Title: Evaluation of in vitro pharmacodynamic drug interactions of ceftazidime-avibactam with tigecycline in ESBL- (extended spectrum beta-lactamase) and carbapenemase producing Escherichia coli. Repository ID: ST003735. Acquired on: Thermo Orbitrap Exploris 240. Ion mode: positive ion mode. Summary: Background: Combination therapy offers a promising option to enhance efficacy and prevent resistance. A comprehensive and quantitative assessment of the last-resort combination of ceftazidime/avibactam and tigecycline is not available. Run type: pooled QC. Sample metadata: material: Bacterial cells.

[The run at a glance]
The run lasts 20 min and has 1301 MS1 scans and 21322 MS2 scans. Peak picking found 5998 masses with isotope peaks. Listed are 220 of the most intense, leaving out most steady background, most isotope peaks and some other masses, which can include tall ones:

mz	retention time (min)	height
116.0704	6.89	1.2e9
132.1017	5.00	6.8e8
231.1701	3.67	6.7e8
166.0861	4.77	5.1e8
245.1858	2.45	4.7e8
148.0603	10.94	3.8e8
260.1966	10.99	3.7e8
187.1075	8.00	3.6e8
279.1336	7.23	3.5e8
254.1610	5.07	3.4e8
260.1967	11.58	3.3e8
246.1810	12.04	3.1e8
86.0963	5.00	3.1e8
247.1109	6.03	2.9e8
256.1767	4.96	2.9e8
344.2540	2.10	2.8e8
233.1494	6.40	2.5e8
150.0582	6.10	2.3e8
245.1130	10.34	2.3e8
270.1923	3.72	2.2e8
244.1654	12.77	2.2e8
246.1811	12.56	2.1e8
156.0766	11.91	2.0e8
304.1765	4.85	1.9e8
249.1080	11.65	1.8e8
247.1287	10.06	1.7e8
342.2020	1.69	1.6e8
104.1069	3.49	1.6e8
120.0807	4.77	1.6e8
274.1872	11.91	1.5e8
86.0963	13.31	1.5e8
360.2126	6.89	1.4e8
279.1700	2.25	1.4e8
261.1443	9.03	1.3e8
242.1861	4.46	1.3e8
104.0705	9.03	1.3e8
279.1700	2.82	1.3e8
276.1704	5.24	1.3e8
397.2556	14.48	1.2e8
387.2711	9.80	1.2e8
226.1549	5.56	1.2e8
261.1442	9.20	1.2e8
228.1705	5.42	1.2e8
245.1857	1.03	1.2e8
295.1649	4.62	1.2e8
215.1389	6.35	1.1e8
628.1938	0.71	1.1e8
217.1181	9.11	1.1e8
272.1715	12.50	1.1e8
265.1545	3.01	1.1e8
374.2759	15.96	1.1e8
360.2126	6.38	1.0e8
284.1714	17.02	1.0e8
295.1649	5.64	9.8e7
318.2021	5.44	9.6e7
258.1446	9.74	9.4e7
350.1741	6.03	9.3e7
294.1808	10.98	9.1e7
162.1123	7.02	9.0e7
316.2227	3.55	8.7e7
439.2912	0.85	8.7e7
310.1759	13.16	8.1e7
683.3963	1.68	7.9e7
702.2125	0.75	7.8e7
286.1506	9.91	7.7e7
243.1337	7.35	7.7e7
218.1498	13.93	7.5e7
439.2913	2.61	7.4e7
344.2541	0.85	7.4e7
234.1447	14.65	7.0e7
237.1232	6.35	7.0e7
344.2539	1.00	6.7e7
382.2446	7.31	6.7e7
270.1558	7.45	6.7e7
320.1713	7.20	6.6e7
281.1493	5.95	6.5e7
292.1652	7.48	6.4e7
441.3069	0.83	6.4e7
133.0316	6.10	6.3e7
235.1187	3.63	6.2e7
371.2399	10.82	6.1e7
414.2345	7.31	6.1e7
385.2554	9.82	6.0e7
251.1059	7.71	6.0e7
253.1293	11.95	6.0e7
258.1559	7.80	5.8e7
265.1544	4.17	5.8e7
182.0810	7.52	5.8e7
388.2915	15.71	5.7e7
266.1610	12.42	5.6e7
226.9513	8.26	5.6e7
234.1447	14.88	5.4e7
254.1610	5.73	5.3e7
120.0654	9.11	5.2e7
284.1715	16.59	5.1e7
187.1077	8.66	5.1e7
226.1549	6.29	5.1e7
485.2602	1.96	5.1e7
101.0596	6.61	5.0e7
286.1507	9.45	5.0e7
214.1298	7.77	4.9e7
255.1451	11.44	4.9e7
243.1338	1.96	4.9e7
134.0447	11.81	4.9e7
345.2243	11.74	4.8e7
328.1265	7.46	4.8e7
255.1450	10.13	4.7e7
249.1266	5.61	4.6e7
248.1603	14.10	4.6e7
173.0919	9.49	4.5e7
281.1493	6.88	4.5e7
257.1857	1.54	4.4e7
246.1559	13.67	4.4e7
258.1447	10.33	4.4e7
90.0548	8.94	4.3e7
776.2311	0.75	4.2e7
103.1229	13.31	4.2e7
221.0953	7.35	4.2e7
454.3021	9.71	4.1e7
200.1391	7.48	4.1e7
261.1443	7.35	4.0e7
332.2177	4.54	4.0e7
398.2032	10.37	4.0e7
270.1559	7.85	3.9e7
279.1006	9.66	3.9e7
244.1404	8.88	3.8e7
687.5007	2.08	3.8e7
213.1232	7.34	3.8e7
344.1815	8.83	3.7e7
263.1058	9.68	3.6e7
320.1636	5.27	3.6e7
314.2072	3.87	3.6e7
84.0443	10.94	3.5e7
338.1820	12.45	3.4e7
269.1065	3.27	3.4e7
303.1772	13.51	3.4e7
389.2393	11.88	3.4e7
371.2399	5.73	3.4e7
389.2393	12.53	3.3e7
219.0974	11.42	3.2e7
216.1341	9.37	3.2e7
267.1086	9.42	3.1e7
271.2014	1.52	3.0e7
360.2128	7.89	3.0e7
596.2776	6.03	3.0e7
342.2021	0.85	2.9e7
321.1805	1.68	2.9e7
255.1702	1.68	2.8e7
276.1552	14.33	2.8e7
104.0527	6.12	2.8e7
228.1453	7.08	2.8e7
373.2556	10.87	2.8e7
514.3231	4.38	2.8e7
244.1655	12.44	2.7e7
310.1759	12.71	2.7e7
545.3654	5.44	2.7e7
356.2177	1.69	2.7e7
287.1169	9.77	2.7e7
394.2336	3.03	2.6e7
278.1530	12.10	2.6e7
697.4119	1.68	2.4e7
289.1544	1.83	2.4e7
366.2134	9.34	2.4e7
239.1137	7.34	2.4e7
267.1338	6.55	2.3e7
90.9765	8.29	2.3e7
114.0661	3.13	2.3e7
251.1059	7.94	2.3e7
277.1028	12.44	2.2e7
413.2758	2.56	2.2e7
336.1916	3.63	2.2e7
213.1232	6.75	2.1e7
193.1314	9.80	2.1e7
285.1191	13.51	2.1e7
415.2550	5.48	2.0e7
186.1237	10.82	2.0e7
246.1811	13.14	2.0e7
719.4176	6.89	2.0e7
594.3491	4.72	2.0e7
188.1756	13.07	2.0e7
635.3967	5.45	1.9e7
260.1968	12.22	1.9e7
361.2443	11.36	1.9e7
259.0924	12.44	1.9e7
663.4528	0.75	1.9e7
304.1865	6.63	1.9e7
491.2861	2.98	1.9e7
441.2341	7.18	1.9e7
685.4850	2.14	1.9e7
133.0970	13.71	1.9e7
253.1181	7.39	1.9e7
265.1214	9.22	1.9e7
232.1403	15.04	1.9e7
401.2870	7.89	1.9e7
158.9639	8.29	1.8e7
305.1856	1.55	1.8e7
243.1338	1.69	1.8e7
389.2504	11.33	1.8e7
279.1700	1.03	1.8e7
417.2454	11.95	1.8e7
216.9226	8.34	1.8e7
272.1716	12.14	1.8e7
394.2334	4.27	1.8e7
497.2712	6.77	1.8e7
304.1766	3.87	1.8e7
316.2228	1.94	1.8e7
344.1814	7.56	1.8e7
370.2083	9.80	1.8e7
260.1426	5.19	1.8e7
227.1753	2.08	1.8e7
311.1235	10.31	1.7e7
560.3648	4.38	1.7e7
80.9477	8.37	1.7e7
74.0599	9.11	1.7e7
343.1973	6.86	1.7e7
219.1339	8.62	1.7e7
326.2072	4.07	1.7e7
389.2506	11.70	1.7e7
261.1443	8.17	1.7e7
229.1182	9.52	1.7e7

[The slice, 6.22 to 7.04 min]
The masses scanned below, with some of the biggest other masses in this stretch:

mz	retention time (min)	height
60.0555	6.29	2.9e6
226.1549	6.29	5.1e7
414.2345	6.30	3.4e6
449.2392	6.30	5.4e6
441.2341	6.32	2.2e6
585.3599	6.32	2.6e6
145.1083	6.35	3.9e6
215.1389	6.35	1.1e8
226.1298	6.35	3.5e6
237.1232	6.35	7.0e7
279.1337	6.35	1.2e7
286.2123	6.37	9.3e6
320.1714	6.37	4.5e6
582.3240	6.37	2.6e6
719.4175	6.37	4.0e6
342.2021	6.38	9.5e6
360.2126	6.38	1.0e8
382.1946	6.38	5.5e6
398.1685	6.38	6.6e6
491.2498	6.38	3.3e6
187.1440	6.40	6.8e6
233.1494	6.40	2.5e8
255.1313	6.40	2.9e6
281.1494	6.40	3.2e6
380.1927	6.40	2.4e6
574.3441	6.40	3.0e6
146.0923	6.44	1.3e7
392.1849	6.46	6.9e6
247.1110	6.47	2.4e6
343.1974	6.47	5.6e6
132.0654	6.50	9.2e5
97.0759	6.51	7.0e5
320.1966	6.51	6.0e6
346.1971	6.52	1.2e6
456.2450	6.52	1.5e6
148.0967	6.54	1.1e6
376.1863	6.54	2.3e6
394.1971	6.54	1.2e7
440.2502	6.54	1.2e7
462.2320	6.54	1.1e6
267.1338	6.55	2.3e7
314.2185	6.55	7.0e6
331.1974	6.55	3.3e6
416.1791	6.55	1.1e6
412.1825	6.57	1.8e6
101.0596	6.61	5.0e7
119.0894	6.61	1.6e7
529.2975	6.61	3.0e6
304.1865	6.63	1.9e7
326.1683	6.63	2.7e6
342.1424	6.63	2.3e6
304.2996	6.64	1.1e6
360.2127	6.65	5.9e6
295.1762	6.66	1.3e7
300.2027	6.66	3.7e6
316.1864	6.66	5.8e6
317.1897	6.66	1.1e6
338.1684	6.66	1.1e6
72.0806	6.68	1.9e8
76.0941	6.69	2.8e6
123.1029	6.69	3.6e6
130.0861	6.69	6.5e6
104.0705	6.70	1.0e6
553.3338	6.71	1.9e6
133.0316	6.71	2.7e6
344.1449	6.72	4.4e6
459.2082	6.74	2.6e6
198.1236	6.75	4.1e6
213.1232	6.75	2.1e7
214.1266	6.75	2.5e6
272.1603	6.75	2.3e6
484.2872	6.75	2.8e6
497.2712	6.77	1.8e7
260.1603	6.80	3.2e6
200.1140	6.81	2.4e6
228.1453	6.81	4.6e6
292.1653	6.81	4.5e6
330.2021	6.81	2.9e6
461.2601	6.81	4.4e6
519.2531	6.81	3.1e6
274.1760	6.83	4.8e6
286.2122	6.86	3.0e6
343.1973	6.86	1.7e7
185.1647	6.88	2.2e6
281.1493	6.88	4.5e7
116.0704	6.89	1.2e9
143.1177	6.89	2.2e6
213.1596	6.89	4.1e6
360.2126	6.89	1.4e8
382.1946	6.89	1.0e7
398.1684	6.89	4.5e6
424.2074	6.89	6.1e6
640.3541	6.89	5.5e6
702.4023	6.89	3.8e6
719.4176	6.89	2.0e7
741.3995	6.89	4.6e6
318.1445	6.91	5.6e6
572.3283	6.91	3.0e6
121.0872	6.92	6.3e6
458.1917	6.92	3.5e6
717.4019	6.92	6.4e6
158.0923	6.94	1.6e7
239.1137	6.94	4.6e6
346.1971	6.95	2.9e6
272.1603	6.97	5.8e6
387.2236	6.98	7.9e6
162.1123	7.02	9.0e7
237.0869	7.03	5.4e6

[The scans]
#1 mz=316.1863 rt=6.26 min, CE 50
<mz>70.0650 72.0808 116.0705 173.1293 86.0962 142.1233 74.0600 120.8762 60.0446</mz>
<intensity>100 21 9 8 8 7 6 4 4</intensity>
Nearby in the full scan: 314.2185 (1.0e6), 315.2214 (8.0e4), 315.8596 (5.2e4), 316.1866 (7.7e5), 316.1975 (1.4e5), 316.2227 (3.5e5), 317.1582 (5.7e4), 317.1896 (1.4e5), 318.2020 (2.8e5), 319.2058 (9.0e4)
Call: C14H26N3O5+; most likely C14H25N3O5 as [M+H]+. No structure assigned. Estimated probability 0.98.
Peaks:
173.1293 C8H17N2O2+ loss of C6H9NO3
142.1233 C8H16NO+ loss of C6H10N2O4
116.0705 C5H10NO2+
86.0962 C5H12N+
74.0600 C3H8NO+
72.0808 C4H10N+
70.0650 C4H8N+
Possible structures for C14H25N3O5 [M+H]+ (probability):
Thr-Val-Pro, CC(C)C(NC(=O)C(N)C(C)O)C(=O)N1CCCC1C(=O)O, p=0.20
something else, p=0.80

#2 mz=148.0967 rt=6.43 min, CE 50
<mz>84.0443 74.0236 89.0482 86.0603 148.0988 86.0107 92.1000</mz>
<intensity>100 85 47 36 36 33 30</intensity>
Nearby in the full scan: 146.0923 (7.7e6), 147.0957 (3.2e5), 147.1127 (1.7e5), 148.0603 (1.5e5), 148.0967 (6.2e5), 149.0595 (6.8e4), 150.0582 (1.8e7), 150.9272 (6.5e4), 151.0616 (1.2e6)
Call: Composition C6H14NO3+; not identified further. Estimated probability 1.00.
Peaks:
86.0603 C4H8NO+ loss of C2H6O2
84.0443 C4H6NO+
74.0236 C2H4NO2+ loss of C4H10O

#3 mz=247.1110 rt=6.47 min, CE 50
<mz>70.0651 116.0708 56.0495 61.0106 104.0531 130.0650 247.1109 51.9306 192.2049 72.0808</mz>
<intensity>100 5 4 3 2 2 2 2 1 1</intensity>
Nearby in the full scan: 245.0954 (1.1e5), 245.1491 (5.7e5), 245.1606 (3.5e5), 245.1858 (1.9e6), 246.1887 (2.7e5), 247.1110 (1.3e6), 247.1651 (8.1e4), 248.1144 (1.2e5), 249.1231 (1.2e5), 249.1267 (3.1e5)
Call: Likely Methionylproline, CSCCC(N)C(=O)N1CCCC1C(=O)O or a close isomer (C10H18N2O3S, [M+H]+). Estimated probability 0.73. Class: Carboxylic acids and derivatives.
Peaks:
247.1109 precursor
116.0708 C5H10NO2+ loss of C5H9NOS
70.0651 C4H8N+ loss of C6H11NO3S

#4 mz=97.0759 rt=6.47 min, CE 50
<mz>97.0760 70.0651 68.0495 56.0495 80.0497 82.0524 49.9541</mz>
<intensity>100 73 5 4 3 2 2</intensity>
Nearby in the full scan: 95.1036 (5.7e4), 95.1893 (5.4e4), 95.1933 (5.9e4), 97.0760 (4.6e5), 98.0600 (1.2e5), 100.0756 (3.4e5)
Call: Composition C5H9N2+; not identified further. Estimated probability 1.00.
Peaks:
97.0760 precursor
70.0651 C4H8N+ loss of HCN
68.0495 C4H6N+ loss of CH3N
56.0495 C3H6N+ loss of C2H3N
Possible structures for C5H8N2 [M+H]+ (probability):
5-ethyl-1H-imidazole, CCc1cnc[nH]1, p=0.07
4,5-dimethyl-1H-imidazole, Cc1nc[nH]c1C, p=0.04
something else, p=0.89

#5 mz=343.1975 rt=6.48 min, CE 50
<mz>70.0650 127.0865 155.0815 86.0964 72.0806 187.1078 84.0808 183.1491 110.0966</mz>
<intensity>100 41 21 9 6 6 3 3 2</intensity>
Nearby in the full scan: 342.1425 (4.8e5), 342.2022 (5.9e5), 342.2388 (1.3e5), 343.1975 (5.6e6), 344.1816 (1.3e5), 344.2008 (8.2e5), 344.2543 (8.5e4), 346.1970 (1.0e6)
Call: C15H27N4O5+; most likely C15H26N4O5 as [M+H]+. No structure assigned. Estimated probability 0.96. Class: Polypeptides.
Peaks:
187.1078 C8H15N2O3+ loss of C7H12N2O2
155.0815 C7H11N2O2+ loss of C8H16N2O3
127.0865 C6H11N2O+
86.0964 C5H12N+
72.0806 C4H10N+
70.0650 C4H8N+

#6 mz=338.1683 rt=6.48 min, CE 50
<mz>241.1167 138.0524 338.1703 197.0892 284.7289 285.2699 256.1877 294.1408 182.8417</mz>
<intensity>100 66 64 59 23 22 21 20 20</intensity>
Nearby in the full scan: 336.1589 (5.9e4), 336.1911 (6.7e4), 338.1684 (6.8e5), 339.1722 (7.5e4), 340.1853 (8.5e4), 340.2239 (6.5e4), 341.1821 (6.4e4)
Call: This mass peaks at the same time as that of scan 1, and the two masses fit one molecule, C14H25N3O5, as [M+H]+ there and [M+Na]+ here. That would make the ion C14H25N3NaO5+.
Peaks:
338.1703 precursor
241.1167 C9H18N2NaO4+ loss of C5H7NO
197.0892 C7H14N2NaO3+ loss of C7H11NO2
138.0524 C5H9NNaO2+
Possible structures for C14H25N3O5 [M+Na]+ (probability):
Thr-Val-Pro, CC(C)C(NC(=O)C(N)C(C)O)C(=O)N1CCCC1C(=O)O, p=0.49
something else, p=0.51

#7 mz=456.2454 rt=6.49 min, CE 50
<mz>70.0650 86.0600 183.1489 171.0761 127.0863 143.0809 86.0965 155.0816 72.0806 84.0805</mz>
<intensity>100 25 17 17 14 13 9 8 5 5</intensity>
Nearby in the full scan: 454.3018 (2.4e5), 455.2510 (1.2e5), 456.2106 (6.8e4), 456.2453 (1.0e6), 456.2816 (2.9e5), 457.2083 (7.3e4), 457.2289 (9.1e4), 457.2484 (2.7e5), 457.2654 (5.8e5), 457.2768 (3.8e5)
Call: C20H34N5O7+; most likely C20H33N5O7 as [M+H]+. No structure assigned. Estimated probability 1.00. Class: Polypeptides.
Peaks:
183.1489 C10H19N2O+
171.0761 C7H11N2O3+
155.0816 C7H11N2O2+
143.0809 C6H11N2O2+
127.0863 C6H11N2O+
86.0965 C5H12N+
86.0600 C4H8NO+
84.0805 C5H10N+
72.0806 C4H10N+
70.0650 C4H8N+

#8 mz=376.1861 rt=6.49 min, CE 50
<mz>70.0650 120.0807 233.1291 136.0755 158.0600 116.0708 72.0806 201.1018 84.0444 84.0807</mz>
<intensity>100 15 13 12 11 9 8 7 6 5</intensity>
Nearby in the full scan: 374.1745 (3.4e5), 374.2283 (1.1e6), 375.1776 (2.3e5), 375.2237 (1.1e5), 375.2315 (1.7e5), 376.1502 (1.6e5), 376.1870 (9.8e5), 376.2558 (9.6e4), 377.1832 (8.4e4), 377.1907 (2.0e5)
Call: Tentatively Pro-Tyr-Pro, O=C(NC(Cc1ccc(O)cc1)C(=O)N1CCCC1C(=O)O)C1CCCN1 or a related isomer (C19H25N3O5, [M+H]+). Estimated probability 0.51.
Peaks:
233.1291 C13H17N2O2+ loss of C6H9NO3
201.1018 C12H13N2O+ loss of C7H13NO4
158.0600 C10H8NO+
136.0755 C8H10NO+
120.0807 C8H10N+
116.0708 C5H10NO2+
84.0807 C5H10N+
84.0444 C4H6NO+
72.0806 C4H10N+
70.0650 C4H8N+
Possible structures for C19H25N3O5 [M+H]+ (probability):
Pro-Tyr-Pro, O=C(NC(Cc1ccc(O)cc1)C(=O)N1CCCC1C(=O)O)C1CCCN1, p=0.24
something else, p=0.76

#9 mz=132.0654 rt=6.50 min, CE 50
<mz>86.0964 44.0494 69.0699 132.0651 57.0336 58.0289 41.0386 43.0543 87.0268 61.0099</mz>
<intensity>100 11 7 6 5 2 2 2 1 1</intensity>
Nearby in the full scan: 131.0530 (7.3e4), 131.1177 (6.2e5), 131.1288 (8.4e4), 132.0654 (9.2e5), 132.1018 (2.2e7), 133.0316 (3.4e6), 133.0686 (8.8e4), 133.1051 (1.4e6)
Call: Composition C5H10NO3+; not identified further. Much of the strong signal is not assigned to this ion. The spectrum may be mixed.

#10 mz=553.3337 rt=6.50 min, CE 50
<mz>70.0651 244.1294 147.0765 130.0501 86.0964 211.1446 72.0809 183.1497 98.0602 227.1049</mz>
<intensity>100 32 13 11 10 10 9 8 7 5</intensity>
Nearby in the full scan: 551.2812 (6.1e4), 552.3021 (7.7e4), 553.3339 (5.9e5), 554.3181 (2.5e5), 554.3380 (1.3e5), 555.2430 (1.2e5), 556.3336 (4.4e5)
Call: Tentatively CC(C)CC(N)C(=O)N1CCCC1C(=O)NC(C(=O)N1CCCC1C(=O)NC(CCC(N)=O)C(=O)O)C(C)C or a related isomer (C26H44N6O7, [M+H]+). Estimated probability 0.53.
Peaks:
244.1294 C10H18N3O4+
211.1446 C11H19N2O2+
183.1497 C10H19N2O+
147.0765 C5H11N2O3+
130.0501 C5H8NO3+
98.0602 C5H8NO+
86.0964 C5H12N+
72.0809 C4H10N+
70.0651 C4H8N+

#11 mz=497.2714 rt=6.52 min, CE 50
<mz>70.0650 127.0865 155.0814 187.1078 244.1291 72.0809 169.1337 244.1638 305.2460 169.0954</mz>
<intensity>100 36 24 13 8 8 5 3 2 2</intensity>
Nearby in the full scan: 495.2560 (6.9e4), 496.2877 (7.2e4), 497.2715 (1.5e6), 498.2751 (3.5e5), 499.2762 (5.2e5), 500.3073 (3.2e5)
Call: Tentatively CC(NC(=O)C1CCCN1C(=O)CNC(=O)C(NC(=O)C1CCCN1C(=O)CN)C(C)C)C(=O)O or a related isomer (C22H36N6O7, [M+H]+). Estimated probability 0.55. Class: Polypeptides.
Peaks:
244.1291 C10H18N3O4+
187.1078 C8H15N2O3+
169.1337 C9H17N2O+
155.0814 C7H11N2O2+
127.0865 C6H11N2O+
72.0809 C4H10N+
70.0650 C4H8N+

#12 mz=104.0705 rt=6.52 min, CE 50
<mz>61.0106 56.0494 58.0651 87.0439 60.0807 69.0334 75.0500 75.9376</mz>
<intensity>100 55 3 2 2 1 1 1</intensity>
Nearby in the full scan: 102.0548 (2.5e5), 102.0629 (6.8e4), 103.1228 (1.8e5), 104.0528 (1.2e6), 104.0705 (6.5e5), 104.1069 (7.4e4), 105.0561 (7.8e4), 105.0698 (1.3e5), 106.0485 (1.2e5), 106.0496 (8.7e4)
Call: C4H10NO2+; most likely C4H9NO2 as [M+H]+. No structure assigned. Much of the strong signal is not assigned to this ion. The spectrum may be mixed.

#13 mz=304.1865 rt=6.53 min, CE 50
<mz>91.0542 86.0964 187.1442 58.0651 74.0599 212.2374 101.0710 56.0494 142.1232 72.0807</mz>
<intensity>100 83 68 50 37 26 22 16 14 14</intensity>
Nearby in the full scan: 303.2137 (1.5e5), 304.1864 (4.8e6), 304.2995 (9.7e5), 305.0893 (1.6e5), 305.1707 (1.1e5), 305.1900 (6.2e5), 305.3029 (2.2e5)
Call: Tentatively Thr-Ile-Ala, CCC(C)C(NC(=O)C(N)C(C)O)C(=O)NC(C)C(=O)O or a related isomer (C13H25N3O5, [M+H]+). Estimated probability 0.61.
Peaks:
187.1442 C9H19N2O2+ loss of C4H7NO3
142.1232 C8H16NO+ loss of C5H10N2O4
101.0710 C4H9N2O+
91.0542 C7H7+
86.0964 C5H12N+
74.0599 C3H8NO+
72.0807 C4H10N+
58.0651 C3H8N+
56.0494 C3H6N+

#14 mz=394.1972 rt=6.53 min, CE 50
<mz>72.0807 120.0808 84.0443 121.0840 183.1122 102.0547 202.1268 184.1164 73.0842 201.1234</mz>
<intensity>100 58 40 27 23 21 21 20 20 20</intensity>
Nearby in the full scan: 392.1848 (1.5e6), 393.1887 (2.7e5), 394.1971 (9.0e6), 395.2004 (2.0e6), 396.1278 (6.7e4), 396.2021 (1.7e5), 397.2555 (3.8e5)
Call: C19H27N3O6, [M+H]+: Glu-Val-Phe or an isomer (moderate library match). N(C(=O)C(NC(=O)C(N)CCC(=O)O)C(C)C)C(Cc1ccccc1)C(=O)O. Class: Polypeptides.
Peaks:
201.1234 C9H17N2O3+ loss of C10H11NO3
183.1122 C9H15N2O2+
120.0808 C8H10N+
102.0547 C4H8NO2+
84.0443 C4H6NO+
72.0807 C4H10N+

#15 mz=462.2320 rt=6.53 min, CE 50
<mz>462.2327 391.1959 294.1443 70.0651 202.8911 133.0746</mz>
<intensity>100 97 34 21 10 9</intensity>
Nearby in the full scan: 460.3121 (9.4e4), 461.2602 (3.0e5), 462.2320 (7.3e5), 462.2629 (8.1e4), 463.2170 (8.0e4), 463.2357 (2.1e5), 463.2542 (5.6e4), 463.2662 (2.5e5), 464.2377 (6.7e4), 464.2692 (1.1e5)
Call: C20H33N5NaO6+; most likely C20H33N5O6 as [M+Na]+. No structure assigned. Estimated probability 0.79. Class: Polypeptides.
Peaks:
462.2327 precursor
391.1959 C17H28N4NaO5+ loss of C3H5NO
294.1443 C14H20N3O4+ loss of C6H13N2NaO2
70.0651 C4H8N+

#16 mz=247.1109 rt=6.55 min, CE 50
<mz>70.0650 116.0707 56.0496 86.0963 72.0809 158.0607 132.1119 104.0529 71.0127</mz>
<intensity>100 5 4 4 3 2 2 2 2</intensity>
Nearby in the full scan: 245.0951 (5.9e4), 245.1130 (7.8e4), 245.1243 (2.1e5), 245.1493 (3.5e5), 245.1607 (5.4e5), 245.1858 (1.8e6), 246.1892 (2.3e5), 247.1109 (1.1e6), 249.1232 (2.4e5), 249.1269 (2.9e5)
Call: Likely Methionylproline, CSCCC(N)C(=O)N1CCCC1C(=O)O or a close isomer (C10H18N2O3S, [M+H]+). Estimated probability 0.73. Class: Carboxylic acids and derivatives.
Peaks:
116.0707 C5H10NO2+ loss of C5H9NOS
70.0650 C4H8N+ loss of C6H11NO3S

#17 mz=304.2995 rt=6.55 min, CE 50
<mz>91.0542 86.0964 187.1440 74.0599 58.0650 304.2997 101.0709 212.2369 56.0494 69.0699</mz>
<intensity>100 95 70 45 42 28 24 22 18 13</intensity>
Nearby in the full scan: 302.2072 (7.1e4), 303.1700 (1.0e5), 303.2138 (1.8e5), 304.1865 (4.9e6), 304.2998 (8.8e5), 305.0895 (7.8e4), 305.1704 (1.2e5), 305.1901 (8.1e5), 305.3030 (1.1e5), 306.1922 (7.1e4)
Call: Likely Benzododecinium, CCCCCCCCCCCC[N+](C)(C)Cc1ccccc1 or a close isomer (C21H38N, [M]+). Estimated probability 0.74. Class: Benzene and substituted derivatives. The spectrum may be mixed.
Peaks:
304.2997 precursor
212.2369 C14H30N+ loss of C7H8
91.0542 C7H7+
86.0964 C5H12N+
69.0699 C5H9+
58.0650 C3H8N+
56.0494 C3H6N+

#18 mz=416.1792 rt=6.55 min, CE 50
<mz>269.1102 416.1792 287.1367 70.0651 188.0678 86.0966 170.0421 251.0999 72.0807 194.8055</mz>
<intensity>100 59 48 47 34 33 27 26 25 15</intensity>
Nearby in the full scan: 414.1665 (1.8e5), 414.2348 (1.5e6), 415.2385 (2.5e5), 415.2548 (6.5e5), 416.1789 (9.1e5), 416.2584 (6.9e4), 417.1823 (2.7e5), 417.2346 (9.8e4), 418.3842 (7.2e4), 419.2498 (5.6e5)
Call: Appears at about the same time as scan 14, and the two masses fit one molecule, C19H27N3O6, as [M+H]+ there and [M+Na]+ here. Likely Glu-Val-Phe, CC(C)C(NC(=O)C(N)CCC(=O)O)C(=O)NC(Cc1ccccc1)C(=O)O or a close isomer (C19H27N3O6, [M+Na]+). Estimated probability 0.78.
Peaks:
416.1792 precursor
287.1367 C14H20N2NaO3+ loss of C5H7NO3
269.1102 C10H18N2NaO5+ loss of C9H9NO
251.0999 C10H16N2NaO4+ loss of C9H11NO2
188.0678 C9H11NNaO2+
170.0421 C5H9NNaO4+
86.0966 C5H12N+
72.0807 C4H10N+
70.0651 C4H8N+

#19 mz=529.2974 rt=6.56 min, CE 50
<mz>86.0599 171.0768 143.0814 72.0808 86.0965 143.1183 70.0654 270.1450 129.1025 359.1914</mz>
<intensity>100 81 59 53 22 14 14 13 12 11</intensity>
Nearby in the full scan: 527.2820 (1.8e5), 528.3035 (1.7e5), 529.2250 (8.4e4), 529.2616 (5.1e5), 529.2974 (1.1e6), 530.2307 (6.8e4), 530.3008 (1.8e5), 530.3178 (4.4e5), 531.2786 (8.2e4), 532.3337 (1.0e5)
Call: C23H41N6O8+; most likely C23H40N6O8 as [M+H]+. No structure assigned. Estimated probability 0.88. Class: Carboxylic acids and derivatives.
Peaks:
359.1914 C15H27N4O6+ loss of C8H14N2O2
270.1450 C12H20N3O4+
171.0768 C7H11N2O3+
143.1183 C7H15N2O+
143.0814 C6H11N2O2+
129.1025 C6H13N2O+
86.0965 C5H12N+
86.0599 C4H8NO+
72.0808 C4H10N+
70.0654 C4H8N+

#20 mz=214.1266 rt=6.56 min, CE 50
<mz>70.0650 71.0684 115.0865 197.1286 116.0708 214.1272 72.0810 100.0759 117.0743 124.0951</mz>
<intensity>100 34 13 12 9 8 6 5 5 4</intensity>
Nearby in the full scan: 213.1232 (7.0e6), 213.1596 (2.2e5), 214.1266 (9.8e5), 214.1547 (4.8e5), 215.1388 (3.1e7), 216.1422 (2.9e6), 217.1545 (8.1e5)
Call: Tentatively Pro-Pro, O=C(O)C1CCCN1C(=O)C1CCCN1 or a related isomer (C10H16N2O3, [M+H]+). Estimated probability 0.53. Class: Carboxylic acids and derivatives. The selected precursor is its M+1 isotope peak.

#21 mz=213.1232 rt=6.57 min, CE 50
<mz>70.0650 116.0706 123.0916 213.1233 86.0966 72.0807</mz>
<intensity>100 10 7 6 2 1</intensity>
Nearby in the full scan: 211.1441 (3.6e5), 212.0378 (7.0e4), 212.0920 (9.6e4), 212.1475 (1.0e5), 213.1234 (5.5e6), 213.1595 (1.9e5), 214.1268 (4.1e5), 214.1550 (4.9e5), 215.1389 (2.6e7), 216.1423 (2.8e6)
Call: Tentatively Pro-Pro, O=C(O)C1CCCN1C(=O)C1CCCN1 or a related isomer (C10H16N2O3, [M+H]+). Estimated probability 0.58. Class: Carboxylic acids and derivatives.
Peaks:
213.1233 precursor
123.0916 C7H11N2+ loss of C3H6O3
116.0706 C5H10NO2+ loss of C5H7NO
70.0650 C4H8N+ loss of C6H9NO3

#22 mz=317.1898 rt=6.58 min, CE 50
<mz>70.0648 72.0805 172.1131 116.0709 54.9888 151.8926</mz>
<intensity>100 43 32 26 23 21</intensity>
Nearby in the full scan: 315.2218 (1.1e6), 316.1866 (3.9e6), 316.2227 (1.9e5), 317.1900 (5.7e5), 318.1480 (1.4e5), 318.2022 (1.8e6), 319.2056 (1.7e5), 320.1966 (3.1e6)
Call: C14H26N3O5+; most likely C14H25N3O5 as [M+H]+. No structure assigned. The selected precursor is its M+1 isotope peak. Estimated probability 0.73.

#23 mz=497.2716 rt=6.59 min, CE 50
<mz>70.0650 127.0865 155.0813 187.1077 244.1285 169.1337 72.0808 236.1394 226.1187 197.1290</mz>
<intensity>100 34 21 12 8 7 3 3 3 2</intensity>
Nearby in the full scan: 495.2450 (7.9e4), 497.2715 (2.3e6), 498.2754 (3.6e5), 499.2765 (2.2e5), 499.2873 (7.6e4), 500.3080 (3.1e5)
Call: Tentatively CC(NC(=O)C1CCCN1C(=O)CNC(=O)C(NC(=O)C1CCCN1C(=O)CN)C(C)C)C(=O)O or a related isomer (C22H36N6O7, [M+H]+). Estimated probability 0.55.
Peaks:
244.1285 C10H18N3O4+
187.1077 C8H15N2O3+
169.1337 C9H17N2O+
155.0813 C7H11N2O2+
127.0865 C6H11N2O+
70.0650 C4H8N+

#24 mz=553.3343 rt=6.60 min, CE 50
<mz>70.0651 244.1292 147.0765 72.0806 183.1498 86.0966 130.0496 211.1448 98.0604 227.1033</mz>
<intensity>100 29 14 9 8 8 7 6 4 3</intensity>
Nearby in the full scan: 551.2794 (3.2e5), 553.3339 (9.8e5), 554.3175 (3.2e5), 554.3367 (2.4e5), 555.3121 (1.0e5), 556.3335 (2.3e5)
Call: Tentatively CC(C)CC(N)C(=O)N1CCCC1C(=O)NC(C(=O)N1CCCC1C(=O)NC(CCC(N)=O)C(=O)O)C(C)C or a related isomer (C26H44N6O7, [M+H]+). Estimated probability 0.53.
Peaks:
244.1292 C10H18N3O4+
211.1448 C11H19N2O2+
183.1498 C10H19N2O+
147.0765 C5H11N2O3+
130.0496 C5H8NO3+
98.0604 C5H8NO+
86.0966 C5H12N+
72.0806 C4H10N+
70.0651 C4H8N+

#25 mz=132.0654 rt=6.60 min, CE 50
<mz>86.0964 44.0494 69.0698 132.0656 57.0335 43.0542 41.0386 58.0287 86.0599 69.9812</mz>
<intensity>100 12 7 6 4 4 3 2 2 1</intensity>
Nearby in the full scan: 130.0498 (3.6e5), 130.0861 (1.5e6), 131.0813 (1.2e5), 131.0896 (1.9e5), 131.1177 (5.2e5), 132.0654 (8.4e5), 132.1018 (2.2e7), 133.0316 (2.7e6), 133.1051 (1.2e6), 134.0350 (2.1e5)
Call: Composition C5H10NO3+; not identified further. Much of the strong signal is not assigned to this ion. The spectrum may be mixed.

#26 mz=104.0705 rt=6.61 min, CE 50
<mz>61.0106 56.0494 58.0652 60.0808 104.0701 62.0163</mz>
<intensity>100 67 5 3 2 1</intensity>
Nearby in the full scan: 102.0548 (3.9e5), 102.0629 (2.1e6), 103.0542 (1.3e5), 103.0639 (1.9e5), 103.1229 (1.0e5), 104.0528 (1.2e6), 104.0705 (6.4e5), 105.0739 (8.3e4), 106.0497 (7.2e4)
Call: C4H10NO2+; most likely C4H9NO2 as [M+H]+. No structure assigned. Much of the strong signal is not assigned to this ion. The spectrum may be mixed.

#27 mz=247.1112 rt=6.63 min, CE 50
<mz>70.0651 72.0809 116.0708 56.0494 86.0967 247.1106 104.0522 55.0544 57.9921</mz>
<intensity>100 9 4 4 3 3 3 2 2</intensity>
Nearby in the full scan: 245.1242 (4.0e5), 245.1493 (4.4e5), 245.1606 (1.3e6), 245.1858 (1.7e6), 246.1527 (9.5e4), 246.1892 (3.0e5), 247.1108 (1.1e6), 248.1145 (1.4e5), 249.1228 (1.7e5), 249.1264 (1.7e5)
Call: Likely Methionylproline, CSCCC(N)C(=O)N1CCCC1C(=O)O or a close isomer (C10H18N2O3S, [M+H]+). Estimated probability 0.72. Class: Carboxylic acids and derivatives.
Peaks:
247.1106 precursor
116.0708 C5H10NO2+ loss of C5H9NOS
72.0809 C4H10N+ loss of C6H9NO3S
70.0651 C4H8N+ loss of C6H11NO3S

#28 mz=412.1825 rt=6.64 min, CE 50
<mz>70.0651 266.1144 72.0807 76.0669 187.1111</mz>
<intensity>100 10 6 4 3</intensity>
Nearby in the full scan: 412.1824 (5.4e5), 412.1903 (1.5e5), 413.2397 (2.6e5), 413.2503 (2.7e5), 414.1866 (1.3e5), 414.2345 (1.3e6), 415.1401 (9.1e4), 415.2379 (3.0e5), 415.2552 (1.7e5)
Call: C17H26N5O7+; most likely C17H25N5O7 as [M+H]+. No structure assigned. Estimated probability 0.90. Class: Polypeptides. This scan alone may not settle the call.
Peaks:
72.0807 C4H10N+
70.0651 C4H8N+
Possible structures for C17H25N5O7 [M+H]+ (probability):
CC(NC(=O)C1CCCN1C(=O)CNC(=O)C1CCC(=O)N1)C(=O)NCC(=O)O (in silico), p=0.20
something else, p=0.80

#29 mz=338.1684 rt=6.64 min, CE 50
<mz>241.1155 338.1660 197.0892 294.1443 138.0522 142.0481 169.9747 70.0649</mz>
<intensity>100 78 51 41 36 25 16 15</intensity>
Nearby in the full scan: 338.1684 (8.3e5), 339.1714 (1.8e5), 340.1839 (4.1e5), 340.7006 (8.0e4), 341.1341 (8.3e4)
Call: This mass peaks at the same time as that of scan 1, and together they fit one molecule, C14H25N3O5, as [M+H]+ there and [M+Na]+ here. Without that clue: Fragments with one fitting formula: 70.0649 C4H8N+. Possible markers: 70.0649 (proline immonium). Ranked ion formulas (unconfirmed): C14H25N3NaO5+ 0.35.

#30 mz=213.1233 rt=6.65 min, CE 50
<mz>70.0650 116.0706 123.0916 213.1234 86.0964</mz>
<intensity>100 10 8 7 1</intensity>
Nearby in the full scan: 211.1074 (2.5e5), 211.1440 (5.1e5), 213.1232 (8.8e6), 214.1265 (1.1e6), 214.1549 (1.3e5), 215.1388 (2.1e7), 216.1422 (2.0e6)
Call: Tentatively Pro-Pro, O=C(O)C1CCCN1C(=O)C1CCCN1 or a related isomer (C10H16N2O3, [M+H]+). Estimated probability 0.58. Class: Carboxylic acids and derivatives.
Peaks:
213.1234 precursor
123.0916 C7H11N2+ loss of C3H6O3
116.0706 C5H10NO2+ loss of C5H7NO
70.0650 C4H8N+ loss of C6H9NO3

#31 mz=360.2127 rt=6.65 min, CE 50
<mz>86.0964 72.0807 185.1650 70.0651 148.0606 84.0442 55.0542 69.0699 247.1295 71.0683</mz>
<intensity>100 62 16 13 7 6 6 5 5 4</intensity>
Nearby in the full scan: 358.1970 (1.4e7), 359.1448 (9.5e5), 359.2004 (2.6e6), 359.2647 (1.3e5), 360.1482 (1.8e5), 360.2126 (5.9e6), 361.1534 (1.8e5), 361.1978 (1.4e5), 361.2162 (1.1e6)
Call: Tentatively Ile-Val-Glu, CCC(C)C(N)C(=O)NC(C(=O)NC(CCC(=O)O)C(=O)O)C(C)C or a related isomer (C16H29N3O6, [M+H]+). Estimated probability 0.52.
Peaks:
247.1295 C10H19N2O5+ loss of C6H11NO
185.1650 C10H21N2O+ loss of C6H9NO5
148.0606 C5H10NO4+
86.0964 C5H12N+
84.0442 C4H6NO+
72.0807 C4H10N+
70.0651 C4H8N+
69.0699 C5H9+
55.0542 C4H7+
Possible structures for C16H29N3O6 [M+H]+ (probability):
Ile-Val-Glu, CCC(C)C(N)C(=O)NC(C(=O)NC(CCC(=O)O)C(=O)O)C(C)C, p=0.42
Leu-Val-Glu, CC(C)CC(N)C(=O)NC(C(=O)NC(CCC(=O)O)C(=O)O)C(C)C, p=0.06
Val-Ile-Glu, CCC(C)C(NC(=O)C(N)C(C)C)C(=O)NC(CCC(=O)O)C(=O)O, p=0.04
something else, p=0.48

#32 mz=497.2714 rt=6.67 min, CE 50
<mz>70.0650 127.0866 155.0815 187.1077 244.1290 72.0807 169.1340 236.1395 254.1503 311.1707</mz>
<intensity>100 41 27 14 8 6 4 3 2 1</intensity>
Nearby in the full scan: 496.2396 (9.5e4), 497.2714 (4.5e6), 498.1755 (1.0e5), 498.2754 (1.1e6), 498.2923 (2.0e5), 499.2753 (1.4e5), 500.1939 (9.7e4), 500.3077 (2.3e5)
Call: Tentatively CC(NC(=O)C1CCCN1C(=O)CNC(=O)C(NC(=O)C1CCCN1C(=O)CN)C(C)C)C(=O)O or a related isomer (C22H36N6O7, [M+H]+). Estimated probability 0.55. Class: Polypeptides.
Peaks:
244.1290 C10H18N3O4+
187.1077 C8H15N2O3+
155.0815 C7H11N2O2+
127.0866 C6H11N2O+
72.0807 C4H10N+
70.0650 C4H8N+

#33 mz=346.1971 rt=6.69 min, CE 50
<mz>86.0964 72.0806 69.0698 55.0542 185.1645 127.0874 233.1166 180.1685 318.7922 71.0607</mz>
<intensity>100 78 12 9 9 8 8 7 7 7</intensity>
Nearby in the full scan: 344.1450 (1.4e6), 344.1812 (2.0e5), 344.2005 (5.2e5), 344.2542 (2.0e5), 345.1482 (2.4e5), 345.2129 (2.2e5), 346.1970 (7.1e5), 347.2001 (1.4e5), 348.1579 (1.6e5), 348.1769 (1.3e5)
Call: Tentatively Leu-Asp-Val, CC(C)CC(N)C(=O)NC(CC(=O)O)C(=O)NC(C(=O)O)C(C)C or a related isomer (C15H27N3O6, [M+H]+). Estimated probability 0.50. Class: Polypeptides.
Peaks:
233.1166 C14H17O3+
185.1645 C10H21N2O+ loss of C5H7NO5
127.0874 C6H11N2O+
86.0964 C5H12N+
72.0806 C4H10N+
71.0607 C3H7N2+
69.0698 C5H9+
55.0542 C4H7+

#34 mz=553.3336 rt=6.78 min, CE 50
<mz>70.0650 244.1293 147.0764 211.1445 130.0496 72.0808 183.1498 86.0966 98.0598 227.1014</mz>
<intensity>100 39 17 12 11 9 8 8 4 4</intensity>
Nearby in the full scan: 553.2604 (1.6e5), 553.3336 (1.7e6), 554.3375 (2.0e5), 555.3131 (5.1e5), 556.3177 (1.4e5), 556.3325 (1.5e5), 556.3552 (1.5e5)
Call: Tentatively CC(C)CC(N)C(=O)N1CCCC1C(=O)NC(C(=O)N1CCCC1C(=O)NC(CCC(N)=O)C(=O)O)C(C)C or a related isomer (C26H44N6O7, [M+H]+). Estimated probability 0.54.
Peaks:
244.1293 C10H18N3O4+
211.1445 C11H19N2O2+
183.1498 C10H19N2O+
147.0764 C5H11N2O3+
130.0496 C5H8NO3+
86.0966 C5H12N+
72.0808 C4H10N+
70.0650 C4H8N+

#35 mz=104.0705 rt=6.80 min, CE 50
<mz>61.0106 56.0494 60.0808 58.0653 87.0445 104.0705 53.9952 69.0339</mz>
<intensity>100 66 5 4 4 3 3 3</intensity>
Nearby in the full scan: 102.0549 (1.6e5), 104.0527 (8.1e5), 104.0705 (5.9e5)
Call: C4H10NO2+; most likely C4H9NO2 as [M+H]+. No structure assigned. Much of the strong signal is not assigned to this ion. The spectrum may be mixed.

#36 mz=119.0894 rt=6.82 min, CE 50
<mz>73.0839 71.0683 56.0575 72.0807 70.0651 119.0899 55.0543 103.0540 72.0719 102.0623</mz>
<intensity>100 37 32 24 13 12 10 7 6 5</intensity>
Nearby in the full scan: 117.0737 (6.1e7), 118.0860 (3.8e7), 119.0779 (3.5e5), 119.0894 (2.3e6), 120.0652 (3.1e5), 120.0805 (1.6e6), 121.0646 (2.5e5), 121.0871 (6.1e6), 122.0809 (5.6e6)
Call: Composition C5H12NO2+; not identified further. The selected precursor is its M+1 isotope peak.

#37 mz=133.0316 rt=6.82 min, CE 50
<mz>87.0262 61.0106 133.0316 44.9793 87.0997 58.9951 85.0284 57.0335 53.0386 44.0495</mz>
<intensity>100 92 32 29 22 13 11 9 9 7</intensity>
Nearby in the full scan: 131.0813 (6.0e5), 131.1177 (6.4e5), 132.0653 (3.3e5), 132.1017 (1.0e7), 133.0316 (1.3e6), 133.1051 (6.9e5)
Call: C5H9O2S+; most likely C5H8O2S as [M+H]+. No structure assigned. Estimated probability 0.73.
Peaks:
133.0316 precursor
87.0262 C4H7S+ loss of CH2O2
85.0284 C4H5O2+ loss of CH4S
61.0106 C2H5S+ loss of C3H4O2
58.9951 C2H3S+ loss of C3H6O2
57.0335 C3H5O+ loss of C2H4OS
53.0386 C4H5+ loss of CH4O2S
44.9793 CHS+ loss of C4H8O2
Possible structures for C5H8O2S [M+H]+ (probability):
3-methylsulfanyloxolan-2-one, CSC1CCOC1=O, p=0.19
something else, p=0.81

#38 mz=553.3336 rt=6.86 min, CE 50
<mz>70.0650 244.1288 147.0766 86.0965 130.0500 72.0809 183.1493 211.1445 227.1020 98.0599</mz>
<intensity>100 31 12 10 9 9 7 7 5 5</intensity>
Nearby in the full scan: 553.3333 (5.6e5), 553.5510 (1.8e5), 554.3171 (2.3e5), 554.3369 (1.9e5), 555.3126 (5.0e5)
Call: Tentatively CC(C)CC(N)C(=O)N1CCCC1C(=O)NC(C(=O)N1CCCC1C(=O)NC(CCC(N)=O)C(=O)O)C(C)C or a related isomer (C26H44N6O7, [M+H]+). Estimated probability 0.53.
Peaks:
244.1288 C10H18N3O4+
227.1020 C10H15N2O4+
211.1445 C11H19N2O2+
183.1493 C10H19N2O+
147.0766 C5H11N2O3+
130.0500 C5H8NO3+
98.0599 C5H8NO+
86.0965 C5H12N+
72.0809 C4H10N+
70.0650 C4H8N+

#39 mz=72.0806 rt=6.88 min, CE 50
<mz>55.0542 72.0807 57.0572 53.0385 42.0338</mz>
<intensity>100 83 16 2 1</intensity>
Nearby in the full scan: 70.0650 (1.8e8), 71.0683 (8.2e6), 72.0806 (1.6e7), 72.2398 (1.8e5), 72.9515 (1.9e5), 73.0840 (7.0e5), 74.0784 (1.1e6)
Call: Composition C4H10N+; not identified further. Estimated probability 1.00.
Peaks:
72.0807 precursor
55.0542 C4H7+ loss of NH3

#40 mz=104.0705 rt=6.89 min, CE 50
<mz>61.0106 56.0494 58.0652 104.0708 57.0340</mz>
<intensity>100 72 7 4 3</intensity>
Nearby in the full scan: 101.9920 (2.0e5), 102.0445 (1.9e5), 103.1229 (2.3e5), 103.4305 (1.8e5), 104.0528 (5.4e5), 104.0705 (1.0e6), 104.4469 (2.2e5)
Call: C4H10NO2+; most likely C4H9NO2 as [M+H]+. No structure assigned. Much of the strong signal is not assigned to this ion.

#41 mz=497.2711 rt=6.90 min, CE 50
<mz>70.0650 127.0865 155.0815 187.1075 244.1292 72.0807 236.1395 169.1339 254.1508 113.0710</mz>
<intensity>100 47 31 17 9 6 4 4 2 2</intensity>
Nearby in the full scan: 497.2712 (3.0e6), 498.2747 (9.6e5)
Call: Tentatively CC(NC(=O)C1CCCN1C(=O)CNC(=O)C(NC(=O)C1CCCN1C(=O)CN)C(C)C)C(=O)O or a related isomer (C22H36N6O7, [M+H]+). Estimated probability 0.55. Class: Polypeptides.
Peaks:
244.1292 C10H18N3O4+
236.1395 C12H18N3O2+
187.1075 C8H15N2O3+
155.0815 C7H11N2O2+
127.0865 C6H11N2O+
72.0807 C4H10N+
70.0650 C4H8N+

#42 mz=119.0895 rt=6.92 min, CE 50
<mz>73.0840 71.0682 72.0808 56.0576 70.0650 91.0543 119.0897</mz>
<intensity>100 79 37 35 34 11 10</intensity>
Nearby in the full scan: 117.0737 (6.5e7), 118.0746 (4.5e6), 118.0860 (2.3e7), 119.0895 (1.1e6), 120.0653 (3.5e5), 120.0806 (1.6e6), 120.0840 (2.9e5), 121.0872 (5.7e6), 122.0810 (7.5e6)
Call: Composition C5H12NO2+; not identified further. The selected precursor is its M+1 isotope peak.

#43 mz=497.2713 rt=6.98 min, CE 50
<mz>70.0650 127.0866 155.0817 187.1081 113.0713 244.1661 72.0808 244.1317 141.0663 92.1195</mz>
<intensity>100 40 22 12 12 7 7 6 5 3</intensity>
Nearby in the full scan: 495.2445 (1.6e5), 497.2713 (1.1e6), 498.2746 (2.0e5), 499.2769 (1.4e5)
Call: Tentatively CC(NC(=O)C1CCCN1C(=O)CNC(=O)C(NC(=O)C1CCCN1C(=O)CN)C(C)C)C(=O)O or a related isomer (C22H36N6O7, [M+H]+). Estimated probability 0.54. Class: Polypeptides.
Peaks:
244.1661 C11H22N3O3+
187.1081 C8H15N2O3+
155.0817 C7H11N2O2+
141.0663 C6H9N2O2+
127.0866 C6H11N2O+
113.0713 C5H9N2O+
72.0808 C4H10N+
70.0650 C4H8N+

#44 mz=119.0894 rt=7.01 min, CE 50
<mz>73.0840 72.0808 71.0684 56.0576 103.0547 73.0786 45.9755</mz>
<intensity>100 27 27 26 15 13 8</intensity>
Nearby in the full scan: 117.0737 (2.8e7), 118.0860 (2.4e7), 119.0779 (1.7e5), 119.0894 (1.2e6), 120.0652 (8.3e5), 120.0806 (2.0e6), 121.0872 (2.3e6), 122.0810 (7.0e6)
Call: Mass differences fit CH2O2 to 73.0840.

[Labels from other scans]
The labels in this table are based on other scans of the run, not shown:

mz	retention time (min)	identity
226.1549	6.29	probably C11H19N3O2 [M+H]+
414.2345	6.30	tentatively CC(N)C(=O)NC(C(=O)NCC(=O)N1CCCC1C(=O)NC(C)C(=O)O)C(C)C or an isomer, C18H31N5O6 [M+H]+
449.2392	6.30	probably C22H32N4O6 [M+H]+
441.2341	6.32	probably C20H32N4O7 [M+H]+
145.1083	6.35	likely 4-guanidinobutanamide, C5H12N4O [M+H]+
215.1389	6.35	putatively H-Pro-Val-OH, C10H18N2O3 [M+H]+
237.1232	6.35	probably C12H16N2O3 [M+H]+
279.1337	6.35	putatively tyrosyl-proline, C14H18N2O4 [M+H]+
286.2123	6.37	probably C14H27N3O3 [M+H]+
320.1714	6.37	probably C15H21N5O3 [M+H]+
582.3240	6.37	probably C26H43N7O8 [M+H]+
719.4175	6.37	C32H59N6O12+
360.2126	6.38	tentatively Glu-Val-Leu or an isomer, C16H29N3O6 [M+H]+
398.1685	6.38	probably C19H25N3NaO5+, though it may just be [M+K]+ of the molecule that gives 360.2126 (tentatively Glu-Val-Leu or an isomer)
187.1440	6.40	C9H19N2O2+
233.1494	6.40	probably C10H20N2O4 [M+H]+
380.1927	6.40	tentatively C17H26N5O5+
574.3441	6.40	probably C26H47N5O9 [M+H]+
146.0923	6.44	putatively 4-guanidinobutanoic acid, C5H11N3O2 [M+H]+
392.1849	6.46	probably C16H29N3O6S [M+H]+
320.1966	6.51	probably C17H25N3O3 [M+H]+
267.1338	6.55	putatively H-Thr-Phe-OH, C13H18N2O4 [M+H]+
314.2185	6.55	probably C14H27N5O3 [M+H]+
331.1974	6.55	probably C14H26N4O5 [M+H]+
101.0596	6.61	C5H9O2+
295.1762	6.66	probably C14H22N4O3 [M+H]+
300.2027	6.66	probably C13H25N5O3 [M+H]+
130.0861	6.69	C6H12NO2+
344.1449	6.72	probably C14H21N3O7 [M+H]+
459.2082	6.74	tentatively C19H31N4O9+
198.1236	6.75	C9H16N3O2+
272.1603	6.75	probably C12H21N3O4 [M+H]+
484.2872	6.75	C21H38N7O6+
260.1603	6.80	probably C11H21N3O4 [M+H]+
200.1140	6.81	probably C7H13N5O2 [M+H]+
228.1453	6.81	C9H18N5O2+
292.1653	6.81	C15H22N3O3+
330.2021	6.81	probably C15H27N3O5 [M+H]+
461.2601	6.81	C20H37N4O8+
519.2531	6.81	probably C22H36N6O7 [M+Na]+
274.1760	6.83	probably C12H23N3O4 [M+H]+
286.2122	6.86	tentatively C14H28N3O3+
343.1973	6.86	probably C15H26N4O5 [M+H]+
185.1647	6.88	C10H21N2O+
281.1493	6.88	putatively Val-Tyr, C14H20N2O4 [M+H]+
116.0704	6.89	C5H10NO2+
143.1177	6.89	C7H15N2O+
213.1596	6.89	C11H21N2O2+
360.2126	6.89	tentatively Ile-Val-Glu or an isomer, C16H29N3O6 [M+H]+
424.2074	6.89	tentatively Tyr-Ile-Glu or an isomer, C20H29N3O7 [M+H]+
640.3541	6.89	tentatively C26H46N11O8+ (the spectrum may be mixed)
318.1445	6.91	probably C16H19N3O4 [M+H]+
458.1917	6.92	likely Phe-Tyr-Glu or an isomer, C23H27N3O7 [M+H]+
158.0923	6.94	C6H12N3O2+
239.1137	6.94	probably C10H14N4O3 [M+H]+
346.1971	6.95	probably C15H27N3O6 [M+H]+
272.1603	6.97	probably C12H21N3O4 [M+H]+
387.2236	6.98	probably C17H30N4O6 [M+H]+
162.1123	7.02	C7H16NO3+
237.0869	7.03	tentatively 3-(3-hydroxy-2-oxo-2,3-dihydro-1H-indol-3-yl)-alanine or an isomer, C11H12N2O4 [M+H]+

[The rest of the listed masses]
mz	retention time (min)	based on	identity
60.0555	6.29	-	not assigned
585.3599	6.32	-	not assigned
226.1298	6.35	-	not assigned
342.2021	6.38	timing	probably [M+H-H2O]+ of the molecule that gives 360.2126 (tentatively Glu-Val-Leu or an isomer)
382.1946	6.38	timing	probably [M+Na]+ of the molecule that gives 360.2126 (tentatively Glu-Val-Leu or an isomer)
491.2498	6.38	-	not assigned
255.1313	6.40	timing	probably [M+Na]+ of the molecule that gives 233.1494 (C10H20N2O4)
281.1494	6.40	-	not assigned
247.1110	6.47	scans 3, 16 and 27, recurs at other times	likely Methionylproline or an isomer, C10H18N2O3S [M+H]+ (perhaps background, or a peak's tail)
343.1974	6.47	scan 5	probably C15H26N4O5 [M+H]+
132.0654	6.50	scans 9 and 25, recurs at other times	probably C5H10NO3+ (the spectrum may be mixed) (perhaps background, or a peak's tail)
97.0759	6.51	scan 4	C5H9N2+
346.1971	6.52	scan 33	tentatively Leu-Asp-Val or an isomer, C15H27N3O6 [M+H]+
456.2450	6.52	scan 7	probably C20H33N5O7 [M+H]+
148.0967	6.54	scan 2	C6H14NO3+
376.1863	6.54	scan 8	tentatively Pro-Tyr-Pro or an isomer, C19H25N3O5 [M+H]+
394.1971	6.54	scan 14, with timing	probably [M+H]+ of the molecule that gives 416.1791 (likely Glu-Val-Phe or an isomer)
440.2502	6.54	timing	probably [M+H]+ of the molecule that gives 462.2320 (C20H33N5O6)
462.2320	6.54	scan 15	probably C20H33N5O6 [M+Na]+
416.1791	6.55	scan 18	likely Glu-Val-Phe or an isomer, C19H27N3O6 [M+Na]+
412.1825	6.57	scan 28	probably C17H25N5O7 [M+H]+
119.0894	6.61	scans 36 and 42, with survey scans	probably an isotope peak of 118.0861
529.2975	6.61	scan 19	probably C23H40N6O8 [M+H]+
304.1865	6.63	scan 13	tentatively Thr-Ile-Ala or an isomer, C13H25N3O5 [M+H]+
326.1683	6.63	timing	probably [M+Na]+ of the molecule that gives 304.1865 (tentatively Thr-Ile-Ala or an isomer)
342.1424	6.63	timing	probably [M+K]+ of the molecule that gives 304.1865 (tentatively Thr-Ile-Ala or an isomer)
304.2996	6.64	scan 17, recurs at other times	likely Benzododecinium or an isomer, C21H38N [M]+ (the spectrum may be mixed), usually a lab contaminant (perhaps background, or a peak's tail)
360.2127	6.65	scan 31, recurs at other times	tentatively Ile-Val-Glu or an isomer, C16H29N3O6 [M+H]+ (perhaps background, or a peak's tail)
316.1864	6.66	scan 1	probably C14H25N3O5 [M+H]+
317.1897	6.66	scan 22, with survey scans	probably an isotope peak of 316.1864
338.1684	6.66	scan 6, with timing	probably [M+Na]+ of the molecule that gives 316.1864 (C14H25N3O5)
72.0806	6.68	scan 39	C4H10N+
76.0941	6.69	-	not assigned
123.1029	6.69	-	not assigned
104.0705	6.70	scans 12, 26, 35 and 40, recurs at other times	probably C4H9NO2 [M+H]+ (the spectrum may be mixed) (perhaps background, or a peak's tail)
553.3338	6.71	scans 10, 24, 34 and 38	tentatively CC(C)CC(N)C(=O)N1CCCC1C(=O)NC(C(=O)N1CCCC1C(=O)NC(CCC(N)=O)C(=O)O)C(C)C or an isomer, C26H44N6O7 [M+H]+
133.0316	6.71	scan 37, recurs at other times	probably C5H8O2S [M+H]+ (perhaps background, or a peak's tail)
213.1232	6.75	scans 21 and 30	tentatively Pro-Pro or an isomer, C10H16N2O3 [M+H]+
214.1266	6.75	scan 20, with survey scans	probably an isotope peak of 213.1232
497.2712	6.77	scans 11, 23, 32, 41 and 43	tentatively CC(NC(=O)C1CCCN1C(=O)CNC(=O)C(NC(=O)C1CCCN1C(=O)CN)C(C)C)C(=O)O or an isomer, C22H36N6O7 [M+H]+
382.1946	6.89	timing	probably [M+Na]+ of the molecule that gives 360.2126 (tentatively Ile-Val-Glu or an isomer)
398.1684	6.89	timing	probably [M+K]+ of the molecule that gives 360.2126 (tentatively Ile-Val-Glu or an isomer)
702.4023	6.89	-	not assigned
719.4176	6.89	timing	probably [2M+H]+ of the molecule that gives 360.2126 (tentatively Ile-Val-Glu or an isomer)
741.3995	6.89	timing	probably [2M+Na]+ of the molecule that gives 360.2126 (tentatively Ile-Val-Glu or an isomer)
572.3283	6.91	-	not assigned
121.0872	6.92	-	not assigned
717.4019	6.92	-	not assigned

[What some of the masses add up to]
- At 6.38 min, 3 masses probably come from one molecule, tentatively Glu-Val-Leu or an isomer (C16H29N3O6): 360.2126 [M+H]+, 382.1946 [M+Na]+ and 342.2021 [M+H-H2O]+.
- At 6.40 min, 2 masses probably come from one molecule, C10H20N2O4: 233.1494 [M+H]+ and 255.1313 [M+Na]+.
- At 6.54 min, 2 masses probably come from one molecule, C20H33N5O6: 462.2320 [M+Na]+ and 440.2502 [M+H]+.
- At 6.55 min, 2 masses probably come from one molecule, likely Glu-Val-Phe or an isomer (C19H27N3O6): 416.1791 [M+Na]+ and 394.1971 [M+H]+.
- At 6.63 min, 3 masses probably come from one molecule, tentatively Thr-Ile-Ala or an isomer (C13H25N3O5): 304.1865 [M+H]+, 326.1683 [M+Na]+ and 342.1424 [M+K]+.
- At 6.66 min, 2 masses probably come from one molecule, C14H25N3O5: 316.1864 [M+H]+ and 338.1684 [M+Na]+.
- At 6.89 min, 5 masses probably come from one molecule, tentatively Ile-Val-Glu or an isomer (C16H29N3O6): 360.2126 [M+H]+, 382.1946 [M+Na]+, 398.1684 [M+K]+, 719.4176 [2M+H]+ and 741.3995 [2M+Na]+.